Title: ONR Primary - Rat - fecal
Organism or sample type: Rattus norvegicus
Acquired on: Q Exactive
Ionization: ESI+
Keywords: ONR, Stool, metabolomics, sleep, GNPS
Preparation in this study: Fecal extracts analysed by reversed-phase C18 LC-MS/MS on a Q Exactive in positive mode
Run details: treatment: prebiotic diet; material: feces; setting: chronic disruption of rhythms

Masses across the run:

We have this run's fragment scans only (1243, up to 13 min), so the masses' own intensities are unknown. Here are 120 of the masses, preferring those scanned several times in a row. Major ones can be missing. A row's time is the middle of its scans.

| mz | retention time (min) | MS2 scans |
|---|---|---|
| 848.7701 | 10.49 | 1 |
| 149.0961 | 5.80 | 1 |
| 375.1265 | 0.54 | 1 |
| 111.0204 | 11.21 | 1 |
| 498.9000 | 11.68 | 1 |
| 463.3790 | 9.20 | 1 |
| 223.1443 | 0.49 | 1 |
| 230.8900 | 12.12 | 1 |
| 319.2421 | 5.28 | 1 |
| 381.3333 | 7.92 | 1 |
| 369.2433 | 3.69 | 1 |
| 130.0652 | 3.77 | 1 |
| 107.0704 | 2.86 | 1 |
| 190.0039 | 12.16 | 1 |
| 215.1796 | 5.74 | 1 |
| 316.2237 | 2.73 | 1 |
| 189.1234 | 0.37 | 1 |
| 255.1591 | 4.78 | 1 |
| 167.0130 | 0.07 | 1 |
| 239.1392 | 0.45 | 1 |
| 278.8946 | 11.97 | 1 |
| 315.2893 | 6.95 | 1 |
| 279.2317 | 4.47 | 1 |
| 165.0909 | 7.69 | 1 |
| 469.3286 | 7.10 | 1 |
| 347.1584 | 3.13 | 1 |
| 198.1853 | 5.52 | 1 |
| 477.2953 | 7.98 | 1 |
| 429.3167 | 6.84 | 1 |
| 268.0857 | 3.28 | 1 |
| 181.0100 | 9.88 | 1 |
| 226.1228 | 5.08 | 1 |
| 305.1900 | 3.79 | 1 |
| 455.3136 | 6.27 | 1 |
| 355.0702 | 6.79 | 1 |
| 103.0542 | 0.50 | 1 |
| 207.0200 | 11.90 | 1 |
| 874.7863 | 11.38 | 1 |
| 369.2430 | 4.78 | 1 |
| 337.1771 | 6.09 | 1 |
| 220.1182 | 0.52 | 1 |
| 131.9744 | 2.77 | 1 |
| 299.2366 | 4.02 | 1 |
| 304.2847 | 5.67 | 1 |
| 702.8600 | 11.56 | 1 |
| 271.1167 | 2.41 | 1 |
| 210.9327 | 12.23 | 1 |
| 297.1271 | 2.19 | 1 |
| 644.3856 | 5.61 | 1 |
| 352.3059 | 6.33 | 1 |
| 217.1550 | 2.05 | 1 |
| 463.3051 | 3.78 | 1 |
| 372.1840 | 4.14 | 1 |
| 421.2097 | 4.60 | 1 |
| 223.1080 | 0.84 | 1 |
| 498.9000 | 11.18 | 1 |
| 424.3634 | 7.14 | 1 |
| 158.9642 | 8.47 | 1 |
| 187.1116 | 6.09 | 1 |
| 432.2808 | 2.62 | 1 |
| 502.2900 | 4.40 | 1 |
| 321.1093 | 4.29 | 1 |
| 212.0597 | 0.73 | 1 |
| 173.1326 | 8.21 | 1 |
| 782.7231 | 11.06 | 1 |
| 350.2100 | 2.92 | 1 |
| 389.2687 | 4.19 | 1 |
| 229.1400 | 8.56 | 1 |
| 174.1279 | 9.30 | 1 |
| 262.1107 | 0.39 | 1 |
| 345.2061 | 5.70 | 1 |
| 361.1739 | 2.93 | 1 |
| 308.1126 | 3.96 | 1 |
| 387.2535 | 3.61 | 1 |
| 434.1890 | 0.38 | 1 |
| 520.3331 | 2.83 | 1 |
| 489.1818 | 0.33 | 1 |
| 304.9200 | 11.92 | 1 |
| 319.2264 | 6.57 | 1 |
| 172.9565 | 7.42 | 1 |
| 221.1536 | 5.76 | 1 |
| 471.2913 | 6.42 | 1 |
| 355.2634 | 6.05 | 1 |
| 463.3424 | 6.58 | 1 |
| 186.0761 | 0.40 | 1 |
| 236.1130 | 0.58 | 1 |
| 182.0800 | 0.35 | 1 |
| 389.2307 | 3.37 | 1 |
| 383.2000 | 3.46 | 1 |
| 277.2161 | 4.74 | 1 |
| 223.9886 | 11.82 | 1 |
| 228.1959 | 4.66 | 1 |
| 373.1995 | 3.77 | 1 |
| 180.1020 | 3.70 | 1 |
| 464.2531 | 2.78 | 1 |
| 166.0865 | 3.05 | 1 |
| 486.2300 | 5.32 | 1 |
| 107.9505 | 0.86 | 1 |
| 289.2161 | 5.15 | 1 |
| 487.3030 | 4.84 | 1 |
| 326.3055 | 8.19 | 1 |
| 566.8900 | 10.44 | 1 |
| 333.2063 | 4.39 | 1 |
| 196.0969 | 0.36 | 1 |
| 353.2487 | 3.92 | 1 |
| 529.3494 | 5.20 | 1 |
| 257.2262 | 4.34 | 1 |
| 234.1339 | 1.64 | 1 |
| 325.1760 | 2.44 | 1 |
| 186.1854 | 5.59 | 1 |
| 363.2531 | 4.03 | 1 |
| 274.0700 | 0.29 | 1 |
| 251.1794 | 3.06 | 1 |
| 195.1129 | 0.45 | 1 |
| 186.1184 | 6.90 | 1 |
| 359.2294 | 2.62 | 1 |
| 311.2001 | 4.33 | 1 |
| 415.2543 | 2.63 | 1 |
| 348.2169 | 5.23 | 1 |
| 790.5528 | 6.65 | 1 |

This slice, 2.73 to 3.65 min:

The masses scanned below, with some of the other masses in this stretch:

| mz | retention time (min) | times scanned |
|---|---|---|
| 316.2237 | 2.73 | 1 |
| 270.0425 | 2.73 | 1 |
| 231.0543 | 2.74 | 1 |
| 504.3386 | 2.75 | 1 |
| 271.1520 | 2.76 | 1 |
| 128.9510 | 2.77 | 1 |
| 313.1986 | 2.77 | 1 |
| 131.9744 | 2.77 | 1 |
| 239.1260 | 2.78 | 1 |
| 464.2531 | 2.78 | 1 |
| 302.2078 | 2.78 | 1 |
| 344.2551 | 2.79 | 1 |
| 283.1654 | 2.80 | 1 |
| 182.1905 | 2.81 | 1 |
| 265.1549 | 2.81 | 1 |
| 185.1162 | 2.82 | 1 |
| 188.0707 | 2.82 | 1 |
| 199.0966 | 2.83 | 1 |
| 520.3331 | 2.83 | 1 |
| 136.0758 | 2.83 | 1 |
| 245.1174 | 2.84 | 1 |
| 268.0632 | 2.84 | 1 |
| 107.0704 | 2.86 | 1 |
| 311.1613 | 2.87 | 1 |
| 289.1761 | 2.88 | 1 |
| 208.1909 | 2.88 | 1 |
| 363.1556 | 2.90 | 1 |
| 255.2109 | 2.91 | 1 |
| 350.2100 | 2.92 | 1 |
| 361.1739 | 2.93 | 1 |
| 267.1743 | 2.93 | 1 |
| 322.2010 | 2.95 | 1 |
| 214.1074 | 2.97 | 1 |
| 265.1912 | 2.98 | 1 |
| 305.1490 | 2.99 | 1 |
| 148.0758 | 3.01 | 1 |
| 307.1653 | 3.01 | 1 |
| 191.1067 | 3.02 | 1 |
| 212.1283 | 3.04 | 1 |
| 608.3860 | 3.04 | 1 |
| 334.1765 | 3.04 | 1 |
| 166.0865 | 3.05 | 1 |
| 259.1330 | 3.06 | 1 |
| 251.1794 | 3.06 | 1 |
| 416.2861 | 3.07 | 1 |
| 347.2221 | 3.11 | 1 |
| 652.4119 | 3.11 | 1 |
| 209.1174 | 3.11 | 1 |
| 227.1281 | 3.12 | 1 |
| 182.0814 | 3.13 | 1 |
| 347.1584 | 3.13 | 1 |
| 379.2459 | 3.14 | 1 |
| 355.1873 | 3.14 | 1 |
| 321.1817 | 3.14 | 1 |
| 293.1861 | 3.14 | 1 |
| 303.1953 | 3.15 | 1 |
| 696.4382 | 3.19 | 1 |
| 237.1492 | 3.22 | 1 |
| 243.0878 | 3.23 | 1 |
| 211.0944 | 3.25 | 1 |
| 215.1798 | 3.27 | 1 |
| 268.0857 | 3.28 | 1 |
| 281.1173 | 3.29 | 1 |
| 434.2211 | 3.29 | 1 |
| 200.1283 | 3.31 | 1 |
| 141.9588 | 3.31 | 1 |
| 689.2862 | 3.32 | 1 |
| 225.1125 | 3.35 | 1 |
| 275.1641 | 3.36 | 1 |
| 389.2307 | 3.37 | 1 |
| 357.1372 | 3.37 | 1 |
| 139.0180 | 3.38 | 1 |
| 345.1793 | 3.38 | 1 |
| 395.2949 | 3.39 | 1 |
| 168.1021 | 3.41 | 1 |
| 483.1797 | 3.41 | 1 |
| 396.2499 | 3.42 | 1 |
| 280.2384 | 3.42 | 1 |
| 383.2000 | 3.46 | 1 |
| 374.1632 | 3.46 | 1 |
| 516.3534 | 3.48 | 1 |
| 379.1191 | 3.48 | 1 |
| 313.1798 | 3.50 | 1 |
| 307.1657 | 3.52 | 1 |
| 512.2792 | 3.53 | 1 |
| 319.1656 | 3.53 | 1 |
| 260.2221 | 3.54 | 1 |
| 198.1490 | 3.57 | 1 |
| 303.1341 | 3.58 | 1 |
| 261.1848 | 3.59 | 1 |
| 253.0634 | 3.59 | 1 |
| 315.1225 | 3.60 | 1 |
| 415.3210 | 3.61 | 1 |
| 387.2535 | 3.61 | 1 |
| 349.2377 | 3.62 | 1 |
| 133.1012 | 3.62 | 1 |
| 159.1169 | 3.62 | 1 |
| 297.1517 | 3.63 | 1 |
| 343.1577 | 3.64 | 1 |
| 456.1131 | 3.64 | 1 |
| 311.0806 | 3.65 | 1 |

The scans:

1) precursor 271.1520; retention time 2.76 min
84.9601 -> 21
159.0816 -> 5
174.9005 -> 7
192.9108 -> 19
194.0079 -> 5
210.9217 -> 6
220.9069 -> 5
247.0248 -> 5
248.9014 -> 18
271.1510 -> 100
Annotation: Reads as inorganic or metal-containing ion. Confidence 0.80.

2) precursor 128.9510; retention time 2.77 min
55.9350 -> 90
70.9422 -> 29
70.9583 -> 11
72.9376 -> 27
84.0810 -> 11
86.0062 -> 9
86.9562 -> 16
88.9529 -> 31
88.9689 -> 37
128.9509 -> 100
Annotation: Reads as inorganic or metal-containing ion. Confidence 0.80.

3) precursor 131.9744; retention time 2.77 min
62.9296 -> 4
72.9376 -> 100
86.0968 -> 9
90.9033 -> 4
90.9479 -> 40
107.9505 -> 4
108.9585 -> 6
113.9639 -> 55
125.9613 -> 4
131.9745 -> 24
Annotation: Reads as inorganic or metal-containing ion. Confidence 0.80.

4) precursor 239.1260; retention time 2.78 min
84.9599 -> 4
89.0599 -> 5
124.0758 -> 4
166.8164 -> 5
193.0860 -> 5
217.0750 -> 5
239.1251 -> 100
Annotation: Composition C11H20NaO4+; not identified further. Another ion of the same compound would help confirm this.

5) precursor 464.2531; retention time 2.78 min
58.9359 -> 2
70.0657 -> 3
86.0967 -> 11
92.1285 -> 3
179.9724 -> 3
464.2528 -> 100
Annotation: Likely formula C25H35N3O4 ([M+Na]+, ion C25H35N3NaO4+). Another ion of the same compound would help confirm this. Confidence 0.88.
Assigned peaks: 70.0657: C4H8N+; 86.0967: C5H12N+; 464.2528: C25H35N3NaO4+ precursor

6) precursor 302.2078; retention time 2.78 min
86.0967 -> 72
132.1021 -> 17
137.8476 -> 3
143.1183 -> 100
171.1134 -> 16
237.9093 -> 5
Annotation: Likely formula C14H27N3O4 ([M+H]+, ion C14H28N3O4+). Confidence 0.98.
Ranked candidates for C14H27N3O4 [M+H]+: Gly-Ile-Ile, CCC(C)C(NC(=O)C(NC(=O)CN)C(C)CC)C(=O)O, p=0.17; Gly-Leu-Ile, CCC(C)C(NC(=O)C(CC(C)C)NC(=O)CN)C(=O)O, p=0.05; Gly-Ile-Leu, CCC(C)C(NC(=O)CN)C(=O)NC(CC(C)C)C(=O)O, p=0.04; not listed, p=0.74
Assigned peaks: 86.0967: C5H12N+; 132.1021: C6H14NO2+; 143.1183: C7H15N2O+; 171.1134: C8H15N2O2+

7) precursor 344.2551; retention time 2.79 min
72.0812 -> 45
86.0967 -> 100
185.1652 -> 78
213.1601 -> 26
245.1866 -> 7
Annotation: Likely formula C17H33N3O4 ([M+H]+, ion C17H34N3O4+). Confidence 0.99. Class: Polypeptides.
Ranked candidates for C17H33N3O4 [M+H]+: Val-Ile-Ile, CCC(C)C(NC(=O)C(NC(=O)C(N)C(C)C)C(C)CC)C(=O)O, p=0.06; Val-Ile-Leu, CCC(C)C(NC(=O)C(N)C(C)C)C(=O)NC(CC(C)C)C(=O)O, p=0.04; Val-Leu-Ile, CCC(C)C(NC(=O)C(CC(C)C)NC(=O)C(N)C(C)C)C(=O)O, p=0.03; not listed, p=0.87
Assigned peaks: 72.0812: C4H10N+; 86.0967: C5H12N+; 185.1652: C10H21N2O+; 213.1601: C11H21N2O2+; 245.1866: C12H25N2O3+ (loss of C5H9NO)

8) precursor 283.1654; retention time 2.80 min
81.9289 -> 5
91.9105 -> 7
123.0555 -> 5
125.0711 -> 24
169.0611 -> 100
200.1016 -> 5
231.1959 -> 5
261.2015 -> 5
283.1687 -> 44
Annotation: Composition C14H23N2O4+; not identified further. Another ion of the same compound would help confirm this. Confidence 0.91.
Assigned peaks: 123.0555: C6H7N2O+; 125.0711: C6H9N2O+; 169.0611: C7H9N2O3+; 283.1687: C14H23N2O4+ precursor

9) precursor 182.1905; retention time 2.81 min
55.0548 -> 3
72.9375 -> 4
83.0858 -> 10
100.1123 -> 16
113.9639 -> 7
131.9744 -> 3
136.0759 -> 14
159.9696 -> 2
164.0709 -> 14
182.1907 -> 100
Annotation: Composition C12H24N+; not identified further.

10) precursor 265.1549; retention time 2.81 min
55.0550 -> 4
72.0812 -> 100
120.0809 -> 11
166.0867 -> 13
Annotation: [M+H]+ of C14H20N2O3; probably Valylphenylalanine, CC(C)C(N)C(=O)NC(Cc1ccccc1)C(=O)O or a near isomer. Confidence 0.86. Class: Carboxylic acids and derivatives.
Ranked candidates for C14H20N2O3 [M+H]+: Valylphenylalanine, CC(C)C(N)C(=O)NC(Cc1ccccc1)C(=O)O, p=0.38; not listed, p=0.62
Assigned peaks: 55.0550: C4H7+; 72.0812: C4H10N+; 120.0809: C8H10N+; 166.0867: C9H12NO2+ (loss of C5H9NO)

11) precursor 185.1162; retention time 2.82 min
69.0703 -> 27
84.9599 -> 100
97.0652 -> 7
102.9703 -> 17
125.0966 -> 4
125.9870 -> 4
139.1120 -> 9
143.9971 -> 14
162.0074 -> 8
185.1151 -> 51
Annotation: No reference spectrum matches. No formula scored well. Small ions: 139.1120 C9H15O+, 97.0652 C6H9O+, 69.0703 C5H9+.

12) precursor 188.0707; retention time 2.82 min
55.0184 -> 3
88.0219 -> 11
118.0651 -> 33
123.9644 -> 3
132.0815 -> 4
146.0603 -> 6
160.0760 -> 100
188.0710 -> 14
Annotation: Composition C11H10NO2+; not identified further. Confidence 1.00.
Assigned peaks: 118.0651: C8H8N+ (loss of C3H2O2); 132.0815: C9H10N+ (loss of C2O2); 146.0603: C9H8NO+ (loss of C2H2O); 160.0760: C10H10NO+ (loss of CO); 188.0710: C11H10NO2+ precursor

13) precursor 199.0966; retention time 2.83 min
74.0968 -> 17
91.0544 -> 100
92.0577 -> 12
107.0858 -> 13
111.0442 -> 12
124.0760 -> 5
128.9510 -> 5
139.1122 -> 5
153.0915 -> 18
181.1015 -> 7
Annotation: Likely formula C10H14O4 ([M+H]+, ion C10H15O4+). Confidence 0.91.
Assigned peaks: 91.0544: C7H7+; 107.0858: C8H11+ (loss of C2H4O4); 111.0442: C6H7O2+ (loss of C4H8O2); 153.0915: C9H13O2+ (loss of CH2O2)

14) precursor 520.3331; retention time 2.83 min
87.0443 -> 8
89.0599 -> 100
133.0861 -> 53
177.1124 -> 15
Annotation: [M+NH4]+, C22H46O12, OCCOCCOCCOCCOCCOCCOCCOCCOCCOCCOCCO, undecaethylene glycol [level 2] Isomers are not excluded. (Organooxygen compounds).
Assigned peaks: 87.0443: C4H7O2+; 89.0599: C4H9O2+ (piece *CCOCCO); 133.0861: C6H13O3+ (piece *CCOCCOCCO); 177.1124: C8H17O4+ (piece *CCOCCOCCOCCO)

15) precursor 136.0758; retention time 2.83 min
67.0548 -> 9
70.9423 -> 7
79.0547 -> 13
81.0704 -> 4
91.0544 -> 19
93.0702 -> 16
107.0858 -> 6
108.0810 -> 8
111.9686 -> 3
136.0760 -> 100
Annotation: Composition C8H10NO+; not identified further. Confidence 1.00.
Assigned peaks: 67.0548: C5H7+ (loss of C3H3NO); 79.0547: C6H7+ (loss of C2H3NO); 81.0704: C6H9+ (loss of C2HNO); 91.0544: C7H7+ (loss of CH3NO); 93.0702: C7H9+ (loss of HNCO); 108.0810: C7H10N+ (loss of CO); 136.0760: C8H10NO+ precursor

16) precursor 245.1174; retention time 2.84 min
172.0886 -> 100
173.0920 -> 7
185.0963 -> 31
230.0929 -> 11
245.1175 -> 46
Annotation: Composition C15H17O3+; not identified further. Confidence 0.99.
Assigned peaks: 172.0886: C12H12O+•; 185.0963: C13H13O+ (loss of C2H4O2); 230.0929: C14H14O3+•; 245.1175: C15H17O3+ precursor

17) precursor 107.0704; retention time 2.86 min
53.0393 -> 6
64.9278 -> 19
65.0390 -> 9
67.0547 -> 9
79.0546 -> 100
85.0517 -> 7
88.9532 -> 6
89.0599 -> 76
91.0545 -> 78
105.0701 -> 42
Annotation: Composition C4H11O3+; not identified further. Some main peaks are unassigned, so the spectrum may be mixed.

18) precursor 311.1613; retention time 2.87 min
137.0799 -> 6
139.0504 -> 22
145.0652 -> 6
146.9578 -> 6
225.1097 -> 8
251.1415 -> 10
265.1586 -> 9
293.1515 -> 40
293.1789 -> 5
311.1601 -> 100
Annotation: Ion formula probably C15H23N2O5+. Possibly formed in the source. Confidence 0.54.
Assigned peaks: 139.0504: C6H7N2O2+; 145.0652: C10H9O+; 293.1515: C15H21N2O4+ (loss of H2O); 311.1601: C15H23N2O5+ precursor

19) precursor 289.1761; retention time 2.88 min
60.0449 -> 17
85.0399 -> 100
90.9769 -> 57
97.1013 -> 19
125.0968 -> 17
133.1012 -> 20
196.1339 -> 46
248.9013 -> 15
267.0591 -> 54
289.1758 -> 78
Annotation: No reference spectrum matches. No formula scored well. Small ions: 133.1012 C10H13+, 125.0968 C8H13O+, 97.1013 C7H13+, 85.0399 C3H5N2O+, 60.0449 C2H6NO+.

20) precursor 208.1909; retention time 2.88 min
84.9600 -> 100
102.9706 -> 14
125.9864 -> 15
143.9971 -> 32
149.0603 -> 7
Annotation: Ion formula probably C10H26NO3+. The call may need more than this one scan. Some main peaks are unassigned, so the spectrum may be mixed.

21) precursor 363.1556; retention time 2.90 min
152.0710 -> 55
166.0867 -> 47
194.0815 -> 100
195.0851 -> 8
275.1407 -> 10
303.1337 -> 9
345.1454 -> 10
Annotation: Ion formula probably C18H23N2O6+. Confidence 0.50.
Assigned peaks: 152.0710: C8H10NO2+; 166.0867: C9H12NO2+; 194.0815: C10H12NO3+; 275.1407: C15H19N2O3+ (loss of C3H4O3); 303.1337: C16H19N2O4+ (loss of C2H4O2); 345.1454: C18H21N2O5+ (loss of H2O)

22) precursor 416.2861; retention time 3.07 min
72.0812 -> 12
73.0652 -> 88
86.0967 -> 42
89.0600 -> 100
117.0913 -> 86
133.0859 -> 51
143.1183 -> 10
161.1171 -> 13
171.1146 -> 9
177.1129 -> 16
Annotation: Composition C18H42NO9+; not identified further. Confidence 1.00. Class: Organooxygen compounds.
Assigned peaks: 73.0652: C4H9O+; 89.0600: C4H9O2+; 117.0913: C6H13O2+; 133.0859: C6H13O3+; 161.1171: C8H17O3+; 177.1129: C8H17O4+

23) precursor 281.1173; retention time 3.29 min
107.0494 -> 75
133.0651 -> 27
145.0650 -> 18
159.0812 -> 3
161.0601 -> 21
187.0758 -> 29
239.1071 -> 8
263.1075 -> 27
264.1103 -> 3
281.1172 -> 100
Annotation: Composition C18H17O3+; not identified further. Confidence 1.00.
Assigned peaks: 107.0494: C7H7O+; 133.0651: C9H9O+; 145.0650: C10H9O+; 161.0601: C10H9O2+; 187.0758: C12H11O2+ (loss of C6H6O); 239.1071: C16H15O2+ (loss of C2H2O); 263.1075: C18H15O2+ (loss of H2O); 281.1172: C18H17O3+ precursor

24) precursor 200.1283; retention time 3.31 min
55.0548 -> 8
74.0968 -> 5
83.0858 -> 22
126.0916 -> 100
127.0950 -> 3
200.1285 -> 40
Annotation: Likely formula C10H17NO3 ([M+H]+, ion C10H18NO3+). Confidence 0.96.
Assigned peaks: 55.0548: C4H7+; 74.0968: C4H12N+; 83.0858: C6H11+; 126.0916: C7H12NO+ (loss of C3H6O2); 200.1285: C10H18NO3+ precursor

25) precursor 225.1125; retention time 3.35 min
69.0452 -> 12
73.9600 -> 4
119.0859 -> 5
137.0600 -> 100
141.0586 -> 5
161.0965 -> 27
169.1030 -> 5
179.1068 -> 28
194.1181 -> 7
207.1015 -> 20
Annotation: Likely formula C12H16O4 ([M+H]+, ion C12H17O4+). Confidence 0.94.
Assigned peaks: 119.0859: C9H11+; 137.0600: C8H9O2+ (loss of C4H8O2); 161.0965: C11H13O+ (loss of CH2O2 + H2O); 179.1068: C11H15O2+ (loss of CH2O2); 207.1015: C12H15O3+ (loss of H2O)

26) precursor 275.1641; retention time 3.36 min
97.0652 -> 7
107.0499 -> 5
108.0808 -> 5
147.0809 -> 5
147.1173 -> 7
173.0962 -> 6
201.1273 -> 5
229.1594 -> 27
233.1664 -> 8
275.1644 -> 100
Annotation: Composition C17H23O3+; not identified further. Confidence 0.99.
Assigned peaks: 97.0652: C6H9O+; 107.0499: C7H7O+; 147.0809: C10H11O+; 147.1173: C11H15+; 173.0962: C12H13O+; 201.1273: C14H17O+ (loss of C3H6O2); 229.1594: C16H21O+ (loss of CH2O2); 275.1644: C17H23O3+ precursor

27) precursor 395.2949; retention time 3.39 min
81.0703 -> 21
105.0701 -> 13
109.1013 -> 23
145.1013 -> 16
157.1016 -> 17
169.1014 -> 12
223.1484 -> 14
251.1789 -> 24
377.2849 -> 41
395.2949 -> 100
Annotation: Composition C27H39O2+; not identified further. Confidence 0.99. Class: Steroids and steroid derivatives.
Assigned peaks: 81.0703: C6H9+; 105.0701: C8H9+; 109.1013: C8H13+; 145.1013: C11H13+; 157.1016: C12H13+; 169.1014: C13H13+; 223.1484: C17H19+; 251.1789: C19H23+; 377.2849: C27H37O+ (loss of H2O); 395.2949: C27H39O2+ precursor

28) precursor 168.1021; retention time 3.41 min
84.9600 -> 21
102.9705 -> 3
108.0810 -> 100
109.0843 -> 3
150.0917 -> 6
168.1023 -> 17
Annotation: Likely formula C9H13NO2 ([M+H]+, ion C9H14NO2+). Confidence 0.99.
Assigned peaks: 108.0810: C7H10N+ (loss of C2H4O2); 150.0917: C9H12NO+ (loss of H2O); 168.1023: C9H14NO2+ precursor

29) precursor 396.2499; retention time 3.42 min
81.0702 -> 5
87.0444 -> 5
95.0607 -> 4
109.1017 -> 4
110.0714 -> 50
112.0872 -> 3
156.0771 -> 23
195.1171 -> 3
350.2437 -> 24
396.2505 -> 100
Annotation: Likely formula C20H33N3O5 ([M+H]+, ion C20H34N3O5+). Confidence 0.95. Class: Carboxylic acids and derivatives.
Ranked candidates for C20H33N3O5 [M+H]+: O=C(O)CCCCCCCCCCCCC(=O)NC(Cc1cnc[nH]1)C(=O)O (in silico), p=0.20; not listed, p=0.80
Assigned peaks: 81.0702: C6H9+; 87.0444: C4H7O2+; 95.0607: C5H7N2+; 109.1017: C8H13+; 110.0714: C5H8N3+; 112.0872: C5H10N3+; 156.0771: C6H10N3O2+; 195.1171: C15H15+; 350.2437: C19H32N3O3+ (loss of CH2O2); 396.2505: C20H34N3O5+ precursor

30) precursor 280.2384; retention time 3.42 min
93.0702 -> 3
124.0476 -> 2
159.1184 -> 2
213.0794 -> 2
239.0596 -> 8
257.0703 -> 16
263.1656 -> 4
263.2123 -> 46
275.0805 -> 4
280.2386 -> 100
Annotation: Ion formula probably C16H30N3O+. Confidence 0.71.
Ranked candidates for C16H29N3O [M+H]+: CC1=NNC(CCCCCN)=C2CCCC(O)CCC12, p=0.11; CC1CCN(C(=O)CC2CC3CCC(C2)N3)C(CN)C1, p=0.06; not listed, p=0.83
Assigned peaks: 93.0702: C7H9+; 263.2123: C16H27N2O+ (loss of NH3); 280.2386: C16H30N3O+ precursor

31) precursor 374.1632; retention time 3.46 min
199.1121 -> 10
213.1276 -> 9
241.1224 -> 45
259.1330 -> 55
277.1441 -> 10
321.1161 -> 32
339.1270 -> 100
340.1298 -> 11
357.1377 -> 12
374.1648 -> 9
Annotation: Likely formula C17H24O6S ([M+NH4]+, ion C17H28NO6S+). Confidence 0.98.
Assigned peaks: 199.1121: C14H15O+; 213.1276: C15H17O+; 241.1224: C16H17O2+; 259.1330: C16H19O3+; 277.1441: C16H21O4+; 321.1161: C17H21O4S+ (loss of 2 H2O + NH3); 339.1270: C17H23O5S+ (loss of H2O + NH3); 357.1377: C17H25O6S+ (loss of NH3); 374.1648: C17H28NO6S+ precursor

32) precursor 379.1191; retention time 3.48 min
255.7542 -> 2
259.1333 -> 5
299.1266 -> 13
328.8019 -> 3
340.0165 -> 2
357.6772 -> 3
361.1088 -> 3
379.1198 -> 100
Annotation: Elutes with scan 31, and the two masses fit one molecule, C17H24O6S, as [M+NH4]+ there and [M+Na]+ here. That would make the ion C17H24NaO6S+.
Assigned peaks: 299.1266: C16H20NaO4+ (loss of CH4O2S); 361.1088: C17H22NaO5S+ (loss of H2O); 379.1198: C17H24NaO6S+ precursor

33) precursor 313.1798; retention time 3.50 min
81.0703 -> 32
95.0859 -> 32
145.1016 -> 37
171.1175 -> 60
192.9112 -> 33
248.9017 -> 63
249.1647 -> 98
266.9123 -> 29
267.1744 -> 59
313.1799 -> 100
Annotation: Composition C20H25O3+; not identified further. Confidence 1.00.
Assigned peaks: 81.0703: C6H9+; 95.0859: C7H11+; 145.1016: C11H13+; 171.1175: C13H15+; 249.1647: C19H21+ (loss of CH2O2 + H2O); 267.1744: C19H23O+ (loss of CH2O2); 313.1799: C20H25O3+ precursor

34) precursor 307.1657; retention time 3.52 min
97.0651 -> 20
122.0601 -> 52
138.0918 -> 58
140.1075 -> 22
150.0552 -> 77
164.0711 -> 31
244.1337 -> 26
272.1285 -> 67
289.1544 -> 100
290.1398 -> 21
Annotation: Composition C16H23N2O4+; not identified further. Confidence 0.98.
Assigned peaks: 97.0651: C6H9O+; 122.0601: C7H8NO+; 138.0918: C8H12NO+; 140.1075: C8H14NO+; 150.0552: C8H8NO2+; 164.0711: C9H10NO2+; 244.1337: C15H18NO2+ (loss of CH5NO2); 272.1285: C16H18NO3+ (loss of H2O + NH3); 289.1544: C16H21N2O3+ (loss of H2O); 290.1398: C16H20NO4+ (loss of NH3)

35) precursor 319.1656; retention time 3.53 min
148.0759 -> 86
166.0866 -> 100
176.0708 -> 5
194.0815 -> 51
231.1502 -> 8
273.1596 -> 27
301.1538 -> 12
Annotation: Likely formula C17H22N2O4 ([M+H]+, ion C17H23N2O4+). Confidence 0.95.
Assigned peaks: 148.0759: C9H10NO+; 166.0866: C9H12NO2+; 176.0708: C10H10NO2+; 194.0815: C10H12NO3+; 231.1502: C14H19N2O+ (loss of C3H4O3); 273.1596: C16H21N2O2+ (loss of CH2O2); 301.1538: C17H21N2O3+ (loss of H2O)

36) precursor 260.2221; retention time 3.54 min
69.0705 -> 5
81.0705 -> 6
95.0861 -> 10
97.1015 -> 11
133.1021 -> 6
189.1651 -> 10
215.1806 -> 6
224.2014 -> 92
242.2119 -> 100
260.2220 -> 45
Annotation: Likely formula C14H29NO3 ([M+H]+, ion C14H30NO3+). Confidence 0.99. Class: Fatty Acyls.
Assigned peaks: 69.0705: C5H9+; 81.0705: C6H9+; 95.0861: C7H11+; 97.1015: C7H13+; 133.1021: C10H13+; 189.1651: C14H21+; 224.2014: C14H26NO+ (loss of 2 H2O); 242.2119: C14H28NO2+ (loss of H2O); 260.2220: C14H30NO3+ precursor

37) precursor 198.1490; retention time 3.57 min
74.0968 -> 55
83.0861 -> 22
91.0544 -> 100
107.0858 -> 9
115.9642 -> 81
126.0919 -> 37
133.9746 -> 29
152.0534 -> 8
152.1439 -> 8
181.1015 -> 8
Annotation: Composition C11H20NO2+; not identified further. Confidence 0.99.
Assigned peaks: 74.0968: C4H12N+; 83.0861: C6H11+; 91.0544: C7H7+; 107.0858: C8H11+ (loss of C3H9NO2); 126.0919: C7H12NO+ (loss of C4H8O); 152.1439: C10H18N+ (loss of CH2O2)

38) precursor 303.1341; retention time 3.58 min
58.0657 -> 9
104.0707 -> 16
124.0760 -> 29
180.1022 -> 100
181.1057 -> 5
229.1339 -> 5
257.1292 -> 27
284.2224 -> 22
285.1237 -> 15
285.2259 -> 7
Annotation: Likely formula C16H18N2O4 ([M+H]+, ion C16H19N2O4+). Confidence 0.89.
Ranked candidates for C16H18N2O4 [M+H]+: C=CC1=C(C)C(=CC2=C(C)C(CCC(=O)O)C(=O)N2)NC1=O, p=0.17; not listed, p=0.83
Assigned peaks: 58.0657: C3H8N+; 104.0707: C4H10NO2+; 124.0760: C7H10NO+; 180.1022: C10H14NO2+; 229.1339: C14H17N2O+ (loss of C2H2O3); 257.1292: C15H17N2O2+ (loss of CH2O2); 285.1237: C16H17N2O3+ (loss of H2O)

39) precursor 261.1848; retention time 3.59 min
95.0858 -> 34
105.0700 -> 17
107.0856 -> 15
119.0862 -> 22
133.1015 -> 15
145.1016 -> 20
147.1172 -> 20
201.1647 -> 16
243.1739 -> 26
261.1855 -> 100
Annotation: Composition C17H25O2+; not identified further. Confidence 0.99.
Assigned peaks: 95.0858: C7H11+; 105.0700: C8H9+; 107.0856: C8H11+; 119.0862: C9H11+; 133.1015: C10H13+; 145.1016: C11H13+; 147.1172: C11H15+; 201.1647: C15H21+ (loss of C2H4O2); 243.1739: C17H23O+ (loss of H2O); 261.1855: C17H25O2+ precursor

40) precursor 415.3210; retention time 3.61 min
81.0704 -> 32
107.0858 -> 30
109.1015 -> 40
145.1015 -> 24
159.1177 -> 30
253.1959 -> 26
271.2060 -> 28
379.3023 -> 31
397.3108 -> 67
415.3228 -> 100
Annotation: Level 3: related to the [M+H]+ ion of 7-Oxocholesterol, CC(C)CCCC(C)C1CCC2C3C(=O)C=C4CC(O)CCC4(C)C3CCC12C, with +O -H2 (+13.9793 Da). Ion C27H43O3+, neutral C27H42O3. The link is tentative.
Assigned peaks: 81.0704: C6H9+; 107.0858: C8H11+; 109.1015: C8H13+; 145.1015: C11H13+; 159.1177: C12H15+; 253.1959: C19H25+; 271.2060: C19H27O+; 397.3108: C27H41O2+ (loss of H2O); 415.3228: C27H43O3+ precursor

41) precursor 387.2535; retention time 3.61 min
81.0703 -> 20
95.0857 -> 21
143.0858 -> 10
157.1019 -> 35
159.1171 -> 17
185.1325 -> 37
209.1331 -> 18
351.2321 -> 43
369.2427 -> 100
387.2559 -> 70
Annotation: Composition C24H35O4+; not identified further. Confidence 1.00. Class: Steroids and steroid derivatives.
Assigned peaks: 81.0703: C6H9+; 95.0857: C7H11+; 143.0858: C11H11+; 157.1019: C12H13+; 159.1171: C12H15+; 185.1325: C14H17+; 209.1331: C16H17+; 351.2321: C24H31O2+ (loss of 2 H2O); 369.2427: C24H33O3+ (loss of H2O); 387.2559: C24H35O4+ precursor

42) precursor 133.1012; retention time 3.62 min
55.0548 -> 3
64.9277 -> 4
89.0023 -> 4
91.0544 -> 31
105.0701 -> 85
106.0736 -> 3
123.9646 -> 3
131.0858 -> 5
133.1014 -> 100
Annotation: Composition C10H13+; not identified further. Confidence 1.00.
Assigned peaks: 91.0544: C7H7+ (loss of C3H6); 105.0701: C8H9+ (loss of C2H4); 133.1014: C10H13+ precursor

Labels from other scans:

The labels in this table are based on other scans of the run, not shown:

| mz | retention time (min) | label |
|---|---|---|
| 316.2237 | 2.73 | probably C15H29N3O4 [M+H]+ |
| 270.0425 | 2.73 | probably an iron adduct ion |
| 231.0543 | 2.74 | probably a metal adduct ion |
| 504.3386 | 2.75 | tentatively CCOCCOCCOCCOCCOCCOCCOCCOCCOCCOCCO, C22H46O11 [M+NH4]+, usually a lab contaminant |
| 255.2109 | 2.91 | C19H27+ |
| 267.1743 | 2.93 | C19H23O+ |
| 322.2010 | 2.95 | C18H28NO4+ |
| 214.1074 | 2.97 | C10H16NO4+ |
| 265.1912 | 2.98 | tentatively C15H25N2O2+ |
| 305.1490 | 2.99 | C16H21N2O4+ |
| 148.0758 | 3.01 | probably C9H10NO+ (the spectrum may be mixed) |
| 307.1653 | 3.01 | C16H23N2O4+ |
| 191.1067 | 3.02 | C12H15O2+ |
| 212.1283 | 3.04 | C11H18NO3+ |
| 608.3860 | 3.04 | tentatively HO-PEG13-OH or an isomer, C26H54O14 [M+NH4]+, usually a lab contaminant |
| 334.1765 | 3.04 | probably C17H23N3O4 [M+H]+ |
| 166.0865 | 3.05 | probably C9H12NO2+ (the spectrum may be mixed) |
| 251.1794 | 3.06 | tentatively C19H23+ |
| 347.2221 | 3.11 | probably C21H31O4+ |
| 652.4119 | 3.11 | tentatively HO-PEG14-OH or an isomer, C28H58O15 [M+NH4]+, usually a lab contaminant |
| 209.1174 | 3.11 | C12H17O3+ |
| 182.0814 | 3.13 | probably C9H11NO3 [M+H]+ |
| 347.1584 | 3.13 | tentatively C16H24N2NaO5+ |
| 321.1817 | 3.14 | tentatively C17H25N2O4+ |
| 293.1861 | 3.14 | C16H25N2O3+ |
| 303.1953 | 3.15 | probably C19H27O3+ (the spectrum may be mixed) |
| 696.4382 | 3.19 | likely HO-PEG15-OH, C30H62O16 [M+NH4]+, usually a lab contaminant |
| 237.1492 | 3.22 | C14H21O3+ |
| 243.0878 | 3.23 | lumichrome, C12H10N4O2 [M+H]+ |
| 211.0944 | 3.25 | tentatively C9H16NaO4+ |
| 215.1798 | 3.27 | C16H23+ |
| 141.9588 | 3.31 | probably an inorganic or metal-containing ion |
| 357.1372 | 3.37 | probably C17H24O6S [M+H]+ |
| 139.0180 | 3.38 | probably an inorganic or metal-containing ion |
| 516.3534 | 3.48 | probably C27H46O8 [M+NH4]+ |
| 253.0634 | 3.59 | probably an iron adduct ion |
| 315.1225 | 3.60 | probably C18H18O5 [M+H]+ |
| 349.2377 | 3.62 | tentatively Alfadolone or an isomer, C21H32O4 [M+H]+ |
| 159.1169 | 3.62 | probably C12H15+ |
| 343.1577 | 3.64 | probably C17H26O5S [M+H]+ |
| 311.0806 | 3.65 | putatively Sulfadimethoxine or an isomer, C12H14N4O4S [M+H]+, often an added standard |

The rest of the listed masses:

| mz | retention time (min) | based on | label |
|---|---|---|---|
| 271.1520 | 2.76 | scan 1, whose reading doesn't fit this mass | no label |
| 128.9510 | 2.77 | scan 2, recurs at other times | probably an inorganic or metal-containing ion (perhaps background, or a peak's tail) |
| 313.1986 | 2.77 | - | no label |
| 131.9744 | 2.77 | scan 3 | probably an inorganic or metal-containing ion |
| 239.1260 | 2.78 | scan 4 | probably C11H20NaO4+ |
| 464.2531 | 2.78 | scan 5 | probably C25H35N3O4 [M+Na]+ |
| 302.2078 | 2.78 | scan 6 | probably C14H27N3O4 [M+H]+ |
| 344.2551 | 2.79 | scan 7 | probably C17H33N3O4 [M+H]+ |
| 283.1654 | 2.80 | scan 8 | probably C14H23N2O4+ |
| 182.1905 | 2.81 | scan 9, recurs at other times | probably C12H24N+ (perhaps background, or a peak's tail) |
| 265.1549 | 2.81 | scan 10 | likely Valylphenylalanine or an isomer, C14H20N2O3 [M+H]+ |
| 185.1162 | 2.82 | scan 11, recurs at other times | no label (perhaps background, or a peak's tail) |
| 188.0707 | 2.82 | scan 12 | C11H10NO2+ |
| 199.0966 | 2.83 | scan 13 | probably C10H14O4 [M+H]+ |
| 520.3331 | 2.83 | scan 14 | putatively undecaethylene glycol, C22H46O12 [M+NH4]+, usually a lab contaminant |
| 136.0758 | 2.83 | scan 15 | C8H10NO+ |
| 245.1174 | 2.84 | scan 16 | C15H17O3+ |
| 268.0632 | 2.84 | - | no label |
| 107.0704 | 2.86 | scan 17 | probably C4H11O3+ (the spectrum may be mixed) |
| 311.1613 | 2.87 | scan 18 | tentatively C15H23N2O5+ |
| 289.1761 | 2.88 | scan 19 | no label |
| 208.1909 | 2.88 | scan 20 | tentatively C10H26NO3+ (the spectrum may be mixed) |
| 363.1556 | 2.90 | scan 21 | tentatively C18H23N2O6+ |
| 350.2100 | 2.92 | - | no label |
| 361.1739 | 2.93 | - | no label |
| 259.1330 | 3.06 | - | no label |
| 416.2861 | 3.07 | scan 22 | C18H42NO9+ |
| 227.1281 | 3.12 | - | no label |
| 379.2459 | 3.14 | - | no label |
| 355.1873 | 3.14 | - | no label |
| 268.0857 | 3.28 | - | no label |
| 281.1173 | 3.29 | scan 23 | C18H17O3+ |
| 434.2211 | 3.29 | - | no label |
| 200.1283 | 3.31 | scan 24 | probably C10H17NO3 [M+H]+ |
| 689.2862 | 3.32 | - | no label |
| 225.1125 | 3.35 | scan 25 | probably C12H16O4 [M+H]+ |
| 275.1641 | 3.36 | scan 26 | C17H23O3+ |
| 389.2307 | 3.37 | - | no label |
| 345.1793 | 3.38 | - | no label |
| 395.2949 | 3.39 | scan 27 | C27H39O2+ |
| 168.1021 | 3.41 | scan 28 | probably C9H13NO2 [M+H]+ |
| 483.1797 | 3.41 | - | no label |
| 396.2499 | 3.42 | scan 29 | probably C20H33N3O5 [M+H]+ |
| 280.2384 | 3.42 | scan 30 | tentatively C16H30N3O+ |
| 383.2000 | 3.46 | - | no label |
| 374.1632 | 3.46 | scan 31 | probably C17H24O6S [M+NH4]+ |
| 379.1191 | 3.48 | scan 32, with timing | probably [M+Na]+ of the molecule that gives 374.1632 (C17H24O6S) |
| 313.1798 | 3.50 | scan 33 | C20H25O3+ |
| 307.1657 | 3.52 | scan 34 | C16H23N2O4+ |
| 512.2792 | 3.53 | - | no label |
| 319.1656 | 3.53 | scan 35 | probably C17H22N2O4 [M+H]+ |
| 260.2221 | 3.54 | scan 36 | probably C14H29NO3 [M+H]+ |
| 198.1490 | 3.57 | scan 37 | C11H20NO2+ |
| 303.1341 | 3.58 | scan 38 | probably C16H18N2O4 [M+H]+ |
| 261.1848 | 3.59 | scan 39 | C17H25O2+ |
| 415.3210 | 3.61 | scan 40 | probably C27H42O3 [M+H]+ |
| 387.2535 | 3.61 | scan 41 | C24H35O4+ |
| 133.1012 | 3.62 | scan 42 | C10H13+ |
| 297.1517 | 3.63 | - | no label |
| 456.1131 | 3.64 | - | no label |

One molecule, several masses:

- At 3.46 min, 2 masses probably come from one molecule, C17H24O6S: 374.1632 [M+NH4]+ and 379.1191 [M+Na]+.